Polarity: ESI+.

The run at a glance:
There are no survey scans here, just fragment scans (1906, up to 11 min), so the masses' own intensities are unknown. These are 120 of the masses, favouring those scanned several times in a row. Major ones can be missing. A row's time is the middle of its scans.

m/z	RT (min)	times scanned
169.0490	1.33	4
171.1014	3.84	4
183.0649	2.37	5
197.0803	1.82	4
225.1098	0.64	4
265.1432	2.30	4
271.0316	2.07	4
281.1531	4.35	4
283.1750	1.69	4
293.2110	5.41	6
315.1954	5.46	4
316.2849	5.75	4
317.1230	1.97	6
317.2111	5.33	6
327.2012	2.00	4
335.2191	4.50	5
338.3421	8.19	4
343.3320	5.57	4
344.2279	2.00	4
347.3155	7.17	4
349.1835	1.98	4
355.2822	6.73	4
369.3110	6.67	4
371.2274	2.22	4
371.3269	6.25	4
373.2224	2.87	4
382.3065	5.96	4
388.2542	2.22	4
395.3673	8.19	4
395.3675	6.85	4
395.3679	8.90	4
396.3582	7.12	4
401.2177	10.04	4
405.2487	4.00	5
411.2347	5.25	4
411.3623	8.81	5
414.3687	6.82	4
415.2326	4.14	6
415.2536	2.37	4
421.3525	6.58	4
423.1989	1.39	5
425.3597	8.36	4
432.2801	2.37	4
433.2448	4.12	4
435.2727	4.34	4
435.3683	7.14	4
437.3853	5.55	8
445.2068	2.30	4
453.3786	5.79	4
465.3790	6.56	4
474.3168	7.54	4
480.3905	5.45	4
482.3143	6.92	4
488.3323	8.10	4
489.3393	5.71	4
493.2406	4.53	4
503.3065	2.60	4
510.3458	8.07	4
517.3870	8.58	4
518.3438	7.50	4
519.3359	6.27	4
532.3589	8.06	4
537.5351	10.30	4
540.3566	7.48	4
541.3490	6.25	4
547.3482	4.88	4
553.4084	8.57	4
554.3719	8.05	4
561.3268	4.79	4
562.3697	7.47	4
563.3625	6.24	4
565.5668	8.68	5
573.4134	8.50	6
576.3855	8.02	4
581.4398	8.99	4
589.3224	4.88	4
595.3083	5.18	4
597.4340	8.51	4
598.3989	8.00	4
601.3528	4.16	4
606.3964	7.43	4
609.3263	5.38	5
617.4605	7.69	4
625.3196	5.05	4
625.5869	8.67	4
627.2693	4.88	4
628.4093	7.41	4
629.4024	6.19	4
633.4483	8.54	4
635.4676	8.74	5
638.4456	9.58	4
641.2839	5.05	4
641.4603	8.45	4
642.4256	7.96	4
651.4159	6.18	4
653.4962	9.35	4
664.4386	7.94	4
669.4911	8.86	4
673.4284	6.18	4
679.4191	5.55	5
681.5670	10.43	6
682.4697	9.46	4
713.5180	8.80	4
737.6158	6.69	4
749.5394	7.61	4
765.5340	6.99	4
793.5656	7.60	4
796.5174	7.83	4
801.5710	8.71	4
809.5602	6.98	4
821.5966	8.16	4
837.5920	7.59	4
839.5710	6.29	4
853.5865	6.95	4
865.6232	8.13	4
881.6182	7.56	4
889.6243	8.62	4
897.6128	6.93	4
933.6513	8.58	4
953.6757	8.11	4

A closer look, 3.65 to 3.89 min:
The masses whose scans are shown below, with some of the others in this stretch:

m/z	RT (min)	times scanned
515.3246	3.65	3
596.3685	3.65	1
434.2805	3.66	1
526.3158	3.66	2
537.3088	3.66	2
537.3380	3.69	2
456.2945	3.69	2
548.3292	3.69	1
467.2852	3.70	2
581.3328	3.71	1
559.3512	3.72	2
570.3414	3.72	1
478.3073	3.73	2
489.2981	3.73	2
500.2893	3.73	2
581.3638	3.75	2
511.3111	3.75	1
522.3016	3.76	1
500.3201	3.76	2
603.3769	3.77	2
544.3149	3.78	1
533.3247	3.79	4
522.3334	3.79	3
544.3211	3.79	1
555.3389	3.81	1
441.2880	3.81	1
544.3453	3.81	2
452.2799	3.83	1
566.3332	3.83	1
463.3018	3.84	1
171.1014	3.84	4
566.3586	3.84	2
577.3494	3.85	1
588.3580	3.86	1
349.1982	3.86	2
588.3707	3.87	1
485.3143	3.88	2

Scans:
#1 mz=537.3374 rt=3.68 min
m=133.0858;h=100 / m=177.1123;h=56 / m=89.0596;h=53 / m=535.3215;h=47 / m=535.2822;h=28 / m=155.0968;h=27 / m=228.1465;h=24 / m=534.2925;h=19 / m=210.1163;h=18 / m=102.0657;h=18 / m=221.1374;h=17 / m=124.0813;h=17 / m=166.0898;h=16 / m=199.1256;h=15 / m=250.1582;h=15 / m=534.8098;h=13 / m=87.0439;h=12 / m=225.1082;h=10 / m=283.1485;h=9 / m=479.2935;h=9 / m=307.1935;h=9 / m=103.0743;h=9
Ion formula probably C27H54O6PS+. This scan alone may not settle the call.

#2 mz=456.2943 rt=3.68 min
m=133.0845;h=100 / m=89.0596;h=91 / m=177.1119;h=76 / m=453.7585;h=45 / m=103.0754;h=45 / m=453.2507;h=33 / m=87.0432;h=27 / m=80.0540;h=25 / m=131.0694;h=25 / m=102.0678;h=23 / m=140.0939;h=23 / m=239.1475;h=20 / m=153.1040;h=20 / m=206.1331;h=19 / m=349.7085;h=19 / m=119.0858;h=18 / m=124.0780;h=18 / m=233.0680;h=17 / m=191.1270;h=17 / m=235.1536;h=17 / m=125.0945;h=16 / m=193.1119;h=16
Ion formula probably C24H42NO7+. This scan alone may not settle the call.

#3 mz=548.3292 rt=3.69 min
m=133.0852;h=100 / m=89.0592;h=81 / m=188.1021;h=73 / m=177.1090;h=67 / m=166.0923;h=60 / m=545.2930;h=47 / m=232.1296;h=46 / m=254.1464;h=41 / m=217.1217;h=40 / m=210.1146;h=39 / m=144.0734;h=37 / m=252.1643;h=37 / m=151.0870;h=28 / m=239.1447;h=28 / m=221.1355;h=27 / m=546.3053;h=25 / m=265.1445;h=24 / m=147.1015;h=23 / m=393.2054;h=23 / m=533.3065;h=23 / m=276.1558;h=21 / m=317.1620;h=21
Fragments with one fitting formula: 151.0870 C8H11N2O+, 147.1015 C7H15O3+, 89.0592 C4H9O2+. Often a marker: 89.0592 (polyethylene glycol unit); isomers are possible.

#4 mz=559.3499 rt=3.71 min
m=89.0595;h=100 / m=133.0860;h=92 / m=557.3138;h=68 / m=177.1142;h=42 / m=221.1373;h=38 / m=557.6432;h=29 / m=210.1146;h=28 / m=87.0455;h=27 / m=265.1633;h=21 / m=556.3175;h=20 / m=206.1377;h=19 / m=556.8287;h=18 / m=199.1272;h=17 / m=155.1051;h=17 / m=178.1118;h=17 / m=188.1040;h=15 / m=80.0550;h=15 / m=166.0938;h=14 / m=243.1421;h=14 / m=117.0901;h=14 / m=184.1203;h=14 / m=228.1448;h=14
Ion formula probably C29H51O10+. This scan alone may not settle the call.

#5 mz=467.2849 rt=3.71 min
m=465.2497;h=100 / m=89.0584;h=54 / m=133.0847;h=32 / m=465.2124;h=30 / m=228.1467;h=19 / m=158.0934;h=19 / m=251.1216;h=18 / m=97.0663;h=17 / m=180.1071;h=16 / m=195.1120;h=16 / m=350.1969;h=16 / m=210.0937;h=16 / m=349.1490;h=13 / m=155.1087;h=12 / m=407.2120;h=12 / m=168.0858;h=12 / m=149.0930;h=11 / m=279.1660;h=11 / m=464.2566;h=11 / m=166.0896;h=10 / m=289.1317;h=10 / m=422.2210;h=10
Ion formula probably C22H43O10+. This scan alone may not settle the call. Some main peaks are unassigned, so the spectrum may be mixed.

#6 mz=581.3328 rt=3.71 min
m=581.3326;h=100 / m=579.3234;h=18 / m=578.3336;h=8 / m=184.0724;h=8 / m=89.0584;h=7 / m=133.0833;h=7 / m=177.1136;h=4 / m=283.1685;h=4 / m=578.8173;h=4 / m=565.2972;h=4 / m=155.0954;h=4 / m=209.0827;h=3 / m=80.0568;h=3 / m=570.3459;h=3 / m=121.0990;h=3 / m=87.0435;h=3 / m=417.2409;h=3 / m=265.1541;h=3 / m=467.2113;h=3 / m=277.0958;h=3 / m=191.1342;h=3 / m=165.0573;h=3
Fragments with one fitting formula: 87.0435 C4H7O2+.

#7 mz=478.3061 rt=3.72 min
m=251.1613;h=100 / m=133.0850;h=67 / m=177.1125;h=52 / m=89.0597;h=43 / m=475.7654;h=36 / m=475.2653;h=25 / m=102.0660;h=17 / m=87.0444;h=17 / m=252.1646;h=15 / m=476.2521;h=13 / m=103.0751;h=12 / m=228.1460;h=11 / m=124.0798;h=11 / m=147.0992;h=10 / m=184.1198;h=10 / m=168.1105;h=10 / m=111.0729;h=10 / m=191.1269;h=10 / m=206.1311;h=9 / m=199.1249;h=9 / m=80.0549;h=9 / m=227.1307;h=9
Fragments with one fitting formula: 103.0751 C5H11O2+, 102.0660 C3H8N3O+, 89.0597 C4H9O2+, 87.0444 C4H7O2+. Often a marker: 89.0597 (polyethylene glycol unit); isomers are possible.

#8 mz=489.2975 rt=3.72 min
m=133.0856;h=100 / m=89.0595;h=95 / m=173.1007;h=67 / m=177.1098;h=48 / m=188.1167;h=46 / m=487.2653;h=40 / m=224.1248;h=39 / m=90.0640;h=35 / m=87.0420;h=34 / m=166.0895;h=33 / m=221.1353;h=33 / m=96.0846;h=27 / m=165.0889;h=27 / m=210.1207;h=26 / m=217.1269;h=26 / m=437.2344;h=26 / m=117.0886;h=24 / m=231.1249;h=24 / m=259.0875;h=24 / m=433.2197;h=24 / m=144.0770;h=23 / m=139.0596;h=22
Fragments with one fitting formula: 133.0856 C6H13O3+, 89.0595 C4H9O2+. Often a marker: 133.0856 (polyethylene glycol unit), 89.0595 (polyethylene glycol unit); isomers are possible.

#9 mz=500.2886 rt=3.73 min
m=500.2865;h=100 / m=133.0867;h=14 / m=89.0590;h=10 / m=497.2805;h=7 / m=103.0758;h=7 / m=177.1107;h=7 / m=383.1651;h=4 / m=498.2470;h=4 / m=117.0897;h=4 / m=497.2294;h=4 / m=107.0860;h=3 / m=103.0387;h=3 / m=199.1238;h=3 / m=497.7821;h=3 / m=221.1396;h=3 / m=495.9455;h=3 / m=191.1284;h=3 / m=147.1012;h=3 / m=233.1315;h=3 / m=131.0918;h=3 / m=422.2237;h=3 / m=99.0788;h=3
Fragments with one fitting formula: 147.1012 C7H15O3+, 107.0860 C8H11+, 103.0758 C5H11O2+, 103.0387 C4H7O3+, 89.0590 C4H9O2+. Often a marker: 89.0590 (polyethylene glycol unit); isomers are possible.

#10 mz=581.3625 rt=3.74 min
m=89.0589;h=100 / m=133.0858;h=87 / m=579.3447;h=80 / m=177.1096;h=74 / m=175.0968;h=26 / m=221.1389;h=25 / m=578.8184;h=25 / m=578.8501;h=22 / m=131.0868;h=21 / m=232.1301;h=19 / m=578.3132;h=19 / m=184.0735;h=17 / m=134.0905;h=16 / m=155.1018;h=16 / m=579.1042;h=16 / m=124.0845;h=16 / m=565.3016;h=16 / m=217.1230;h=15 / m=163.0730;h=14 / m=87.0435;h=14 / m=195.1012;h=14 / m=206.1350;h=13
Fragments with one fitting formula: 133.0858 C6H13O3+, 89.0589 C4H9O2+, 87.0435 C4H7O2+. Often a marker: 133.0858 (polyethylene glycol unit), 89.0589 (polyethylene glycol unit); isomers are possible.

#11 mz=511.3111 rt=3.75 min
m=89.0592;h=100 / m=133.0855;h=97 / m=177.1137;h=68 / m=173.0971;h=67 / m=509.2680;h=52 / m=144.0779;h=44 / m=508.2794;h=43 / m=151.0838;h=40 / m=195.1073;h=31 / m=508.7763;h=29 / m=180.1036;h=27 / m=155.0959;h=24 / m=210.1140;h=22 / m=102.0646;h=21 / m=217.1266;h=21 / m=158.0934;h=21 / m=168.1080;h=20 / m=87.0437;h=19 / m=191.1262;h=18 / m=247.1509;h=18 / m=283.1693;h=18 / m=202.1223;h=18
Ion formula C24H47O11+; adduct and structure open. This scan alone may not settle the call.

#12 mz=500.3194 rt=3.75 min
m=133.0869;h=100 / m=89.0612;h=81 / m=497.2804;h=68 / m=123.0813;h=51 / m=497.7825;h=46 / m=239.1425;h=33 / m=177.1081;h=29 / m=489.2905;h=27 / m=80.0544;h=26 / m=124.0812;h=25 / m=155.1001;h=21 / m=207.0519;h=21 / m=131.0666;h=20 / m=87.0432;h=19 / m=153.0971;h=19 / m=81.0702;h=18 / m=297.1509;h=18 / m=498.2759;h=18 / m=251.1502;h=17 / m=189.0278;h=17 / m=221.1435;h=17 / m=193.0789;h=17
Ion formula probably C26H46NO8+. This scan alone may not settle the call.

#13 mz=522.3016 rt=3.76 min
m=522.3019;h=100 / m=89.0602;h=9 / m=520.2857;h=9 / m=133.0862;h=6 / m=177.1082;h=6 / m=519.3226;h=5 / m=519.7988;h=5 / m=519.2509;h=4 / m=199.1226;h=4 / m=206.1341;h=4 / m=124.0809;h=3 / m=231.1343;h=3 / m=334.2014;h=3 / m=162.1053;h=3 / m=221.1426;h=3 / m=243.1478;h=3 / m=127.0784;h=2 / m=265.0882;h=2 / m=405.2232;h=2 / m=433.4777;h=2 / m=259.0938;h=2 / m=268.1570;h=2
Ion formula probably C26H45NNaO8+. This ion alone may not settle the call.

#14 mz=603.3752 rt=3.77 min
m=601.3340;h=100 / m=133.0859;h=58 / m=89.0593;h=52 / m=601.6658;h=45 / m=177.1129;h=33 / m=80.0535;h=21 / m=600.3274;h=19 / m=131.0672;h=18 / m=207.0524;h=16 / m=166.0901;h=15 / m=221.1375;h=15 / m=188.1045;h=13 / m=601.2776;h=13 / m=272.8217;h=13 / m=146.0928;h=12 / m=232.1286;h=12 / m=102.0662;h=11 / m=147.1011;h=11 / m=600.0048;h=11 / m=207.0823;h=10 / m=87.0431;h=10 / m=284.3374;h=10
Fragments with one fitting formula: 133.0859 C6H13O3+, 89.0593 C4H9O2+. Often a marker: 133.0859 (polyethylene glycol unit), 89.0593 (polyethylene glycol unit); isomers are possible.

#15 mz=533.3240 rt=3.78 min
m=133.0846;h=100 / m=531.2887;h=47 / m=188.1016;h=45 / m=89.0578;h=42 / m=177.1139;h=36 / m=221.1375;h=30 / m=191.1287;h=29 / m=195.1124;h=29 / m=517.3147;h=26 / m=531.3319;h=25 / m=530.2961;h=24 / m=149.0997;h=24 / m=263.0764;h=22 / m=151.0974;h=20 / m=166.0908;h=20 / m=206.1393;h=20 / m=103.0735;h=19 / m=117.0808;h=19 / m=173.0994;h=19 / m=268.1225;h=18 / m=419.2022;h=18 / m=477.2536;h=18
Fragments with one fitting formula: 151.0974 C7H11N4+.

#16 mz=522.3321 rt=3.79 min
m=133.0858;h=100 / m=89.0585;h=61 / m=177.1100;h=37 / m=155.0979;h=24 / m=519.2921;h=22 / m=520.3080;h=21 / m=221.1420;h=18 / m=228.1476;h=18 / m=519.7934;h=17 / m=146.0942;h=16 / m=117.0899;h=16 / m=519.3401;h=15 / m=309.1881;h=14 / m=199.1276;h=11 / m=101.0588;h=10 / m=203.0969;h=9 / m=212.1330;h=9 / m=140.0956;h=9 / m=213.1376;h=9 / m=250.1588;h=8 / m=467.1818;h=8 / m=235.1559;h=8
Fragments with one fitting formula: 133.0858 C6H13O3+. Often a marker: 133.0858 (polyethylene glycol unit); isomers are possible.

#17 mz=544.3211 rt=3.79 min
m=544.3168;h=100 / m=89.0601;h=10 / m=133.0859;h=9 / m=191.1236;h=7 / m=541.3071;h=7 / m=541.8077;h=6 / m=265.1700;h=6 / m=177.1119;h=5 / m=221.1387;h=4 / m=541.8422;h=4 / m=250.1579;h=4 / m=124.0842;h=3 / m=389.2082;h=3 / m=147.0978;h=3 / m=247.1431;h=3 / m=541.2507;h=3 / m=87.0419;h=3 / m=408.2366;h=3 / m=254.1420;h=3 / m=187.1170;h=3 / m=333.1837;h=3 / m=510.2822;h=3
Fragments with one fitting formula: 133.0859 C6H13O3+, 89.0601 C4H9O2+. Often a marker: 133.0859 (polyethylene glycol unit), 89.0601 (polyethylene glycol unit); isomers are possible.

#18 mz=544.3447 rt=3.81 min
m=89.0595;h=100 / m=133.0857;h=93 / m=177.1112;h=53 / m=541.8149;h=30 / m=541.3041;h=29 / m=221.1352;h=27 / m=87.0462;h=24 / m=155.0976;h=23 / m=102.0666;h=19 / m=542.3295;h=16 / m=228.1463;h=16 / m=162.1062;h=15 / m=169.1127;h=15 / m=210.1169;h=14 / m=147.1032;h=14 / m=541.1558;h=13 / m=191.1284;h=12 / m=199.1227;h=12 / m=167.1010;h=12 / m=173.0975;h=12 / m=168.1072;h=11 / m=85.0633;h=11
Fragments with one fitting formula: 133.0857 C6H13O3+, 89.0595 C4H9O2+. Often a marker: 133.0857 (polyethylene glycol unit), 89.0595 (polyethylene glycol unit); isomers are possible.

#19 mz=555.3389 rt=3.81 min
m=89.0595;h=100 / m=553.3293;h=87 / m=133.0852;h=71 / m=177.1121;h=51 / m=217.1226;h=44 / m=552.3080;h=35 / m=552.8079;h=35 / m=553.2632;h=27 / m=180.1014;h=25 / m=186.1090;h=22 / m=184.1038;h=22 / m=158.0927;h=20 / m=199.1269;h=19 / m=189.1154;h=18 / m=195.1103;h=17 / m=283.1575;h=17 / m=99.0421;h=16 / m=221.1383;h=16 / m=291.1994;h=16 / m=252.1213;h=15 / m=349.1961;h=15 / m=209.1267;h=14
Ion formula probably C26H51O12+. This scan alone may not settle the call. Some main peaks are unassigned, so the spectrum may be mixed.

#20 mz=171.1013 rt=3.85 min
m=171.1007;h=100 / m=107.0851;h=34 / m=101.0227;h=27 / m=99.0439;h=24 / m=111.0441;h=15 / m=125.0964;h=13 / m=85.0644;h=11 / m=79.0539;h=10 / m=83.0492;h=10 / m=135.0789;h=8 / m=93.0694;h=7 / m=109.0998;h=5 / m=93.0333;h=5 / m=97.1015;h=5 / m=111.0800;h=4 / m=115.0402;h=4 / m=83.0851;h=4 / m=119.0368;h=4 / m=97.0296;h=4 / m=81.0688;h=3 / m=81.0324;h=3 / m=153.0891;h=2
Ion formula C9H15O3+; adduct and structure open.
Peak formulas, by exact mass:
79.0539 C6H7+ loss of C3H8O3
81.0324 C5H5O+ loss of C4H10O2
81.0688 C6H9+ loss of C3H6O3
83.0492 C5H7O+ loss of C4H8O2
83.0851 C6H11+ loss of C3H4O3
85.0644 C5H9O+ loss of C4H6O2
93.0333 C6H5O+
93.0694 C7H9+ loss of C2H6O3
97.1015 C7H13+ loss of C2H2O3
99.0439 C5H7O2+ loss of C4H8O
101.0227 C4H5O3+ loss of C5H10
107.0851 C8H11+ loss of CH2O2 + H2O
111.0441 C6H7O2+ loss of C3H8O
111.0800 C7H11O+ loss of C2H4O2
125.0964 C8H13O+ loss of CH2O2
171.1007 C9H15O3+ (precursor)

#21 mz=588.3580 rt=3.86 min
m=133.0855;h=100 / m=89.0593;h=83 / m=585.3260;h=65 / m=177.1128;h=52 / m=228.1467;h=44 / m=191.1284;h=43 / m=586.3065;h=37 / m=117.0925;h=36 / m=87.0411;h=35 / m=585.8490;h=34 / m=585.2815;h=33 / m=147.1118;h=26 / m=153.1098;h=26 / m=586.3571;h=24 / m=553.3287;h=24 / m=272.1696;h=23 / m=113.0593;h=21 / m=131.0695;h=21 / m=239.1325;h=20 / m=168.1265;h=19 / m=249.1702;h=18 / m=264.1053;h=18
Fragments with one fitting formula: 147.1118 C6H15N2O2+, 133.0855 C6H13O3+, 113.0593 C6H9O2+, 89.0593 C4H9O2+. Often a marker: 133.0855 (polyethylene glycol unit), 89.0593 (polyethylene glycol unit); isomers are possible.

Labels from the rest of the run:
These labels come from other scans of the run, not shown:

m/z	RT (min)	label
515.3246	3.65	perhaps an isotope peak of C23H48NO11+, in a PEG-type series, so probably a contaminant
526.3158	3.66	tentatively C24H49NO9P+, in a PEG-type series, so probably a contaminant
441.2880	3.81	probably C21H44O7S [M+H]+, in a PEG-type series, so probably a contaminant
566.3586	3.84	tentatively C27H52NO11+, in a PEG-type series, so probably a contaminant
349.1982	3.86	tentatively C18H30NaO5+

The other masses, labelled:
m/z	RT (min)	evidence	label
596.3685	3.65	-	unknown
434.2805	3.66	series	likely an ethoxylated polymer, one of a series 44.026 Da apart in neutral mass
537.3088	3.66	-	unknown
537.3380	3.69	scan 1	tentatively C27H54O6PS+, in a PEG-type series, so probably a contaminant
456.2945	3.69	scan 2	tentatively C24H42NO7+, in a PEG-type series, so probably a contaminant
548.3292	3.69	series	likely an ethoxylated polymer, one of a series 44.026 Da apart in neutral mass
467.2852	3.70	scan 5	tentatively C22H43O10+ (the spectrum may be mixed), in a PEG-type series, so probably a contaminant
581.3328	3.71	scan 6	unknown
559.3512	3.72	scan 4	tentatively C29H51O10+, in a PEG-type series, so probably a contaminant
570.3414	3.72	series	likely an ethoxylated polymer, one of a series 44.026 Da apart in neutral mass
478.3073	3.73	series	likely an ethoxylated polymer, one of a series 44.026 Da apart in neutral mass
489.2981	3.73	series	likely an ethoxylated polymer, one of a series 44.026 Da apart in neutral mass
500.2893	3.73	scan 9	unknown
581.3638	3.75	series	likely an ethoxylated polymer, one of a series 44.026 Da apart in neutral mass
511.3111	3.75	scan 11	probably C24H47O11+, in a PEG-type series, so probably a contaminant
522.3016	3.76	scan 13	tentatively C26H45NNaO8+
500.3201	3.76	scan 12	tentatively C26H46NO8+, in a PEG-type series, so probably a contaminant
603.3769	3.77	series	likely an ethoxylated polymer, one of a series 44.026 Da apart in neutral mass
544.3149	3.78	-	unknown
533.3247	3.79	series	likely an ethoxylated polymer, one of a series 44.026 Da apart in neutral mass
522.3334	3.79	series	likely an ethoxylated polymer, one of a series 44.026 Da apart in neutral mass
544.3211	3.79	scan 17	unknown
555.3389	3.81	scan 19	tentatively C26H51O12+ (the spectrum may be mixed), in a PEG-type series, so probably a contaminant
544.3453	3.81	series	likely an ethoxylated polymer, one of a series 44.026 Da apart in neutral mass
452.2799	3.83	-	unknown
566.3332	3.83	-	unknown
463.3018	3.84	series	likely an ethoxylated polymer, one of a series 44.026 Da apart in neutral mass
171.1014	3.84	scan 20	C9H15O3+
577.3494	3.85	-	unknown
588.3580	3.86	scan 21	unknown
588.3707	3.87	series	likely an ethoxylated polymer, one of a series 44.026 Da apart in neutral mass
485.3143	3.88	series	likely an ethoxylated polymer, one of a series 44.026 Da apart in neutral mass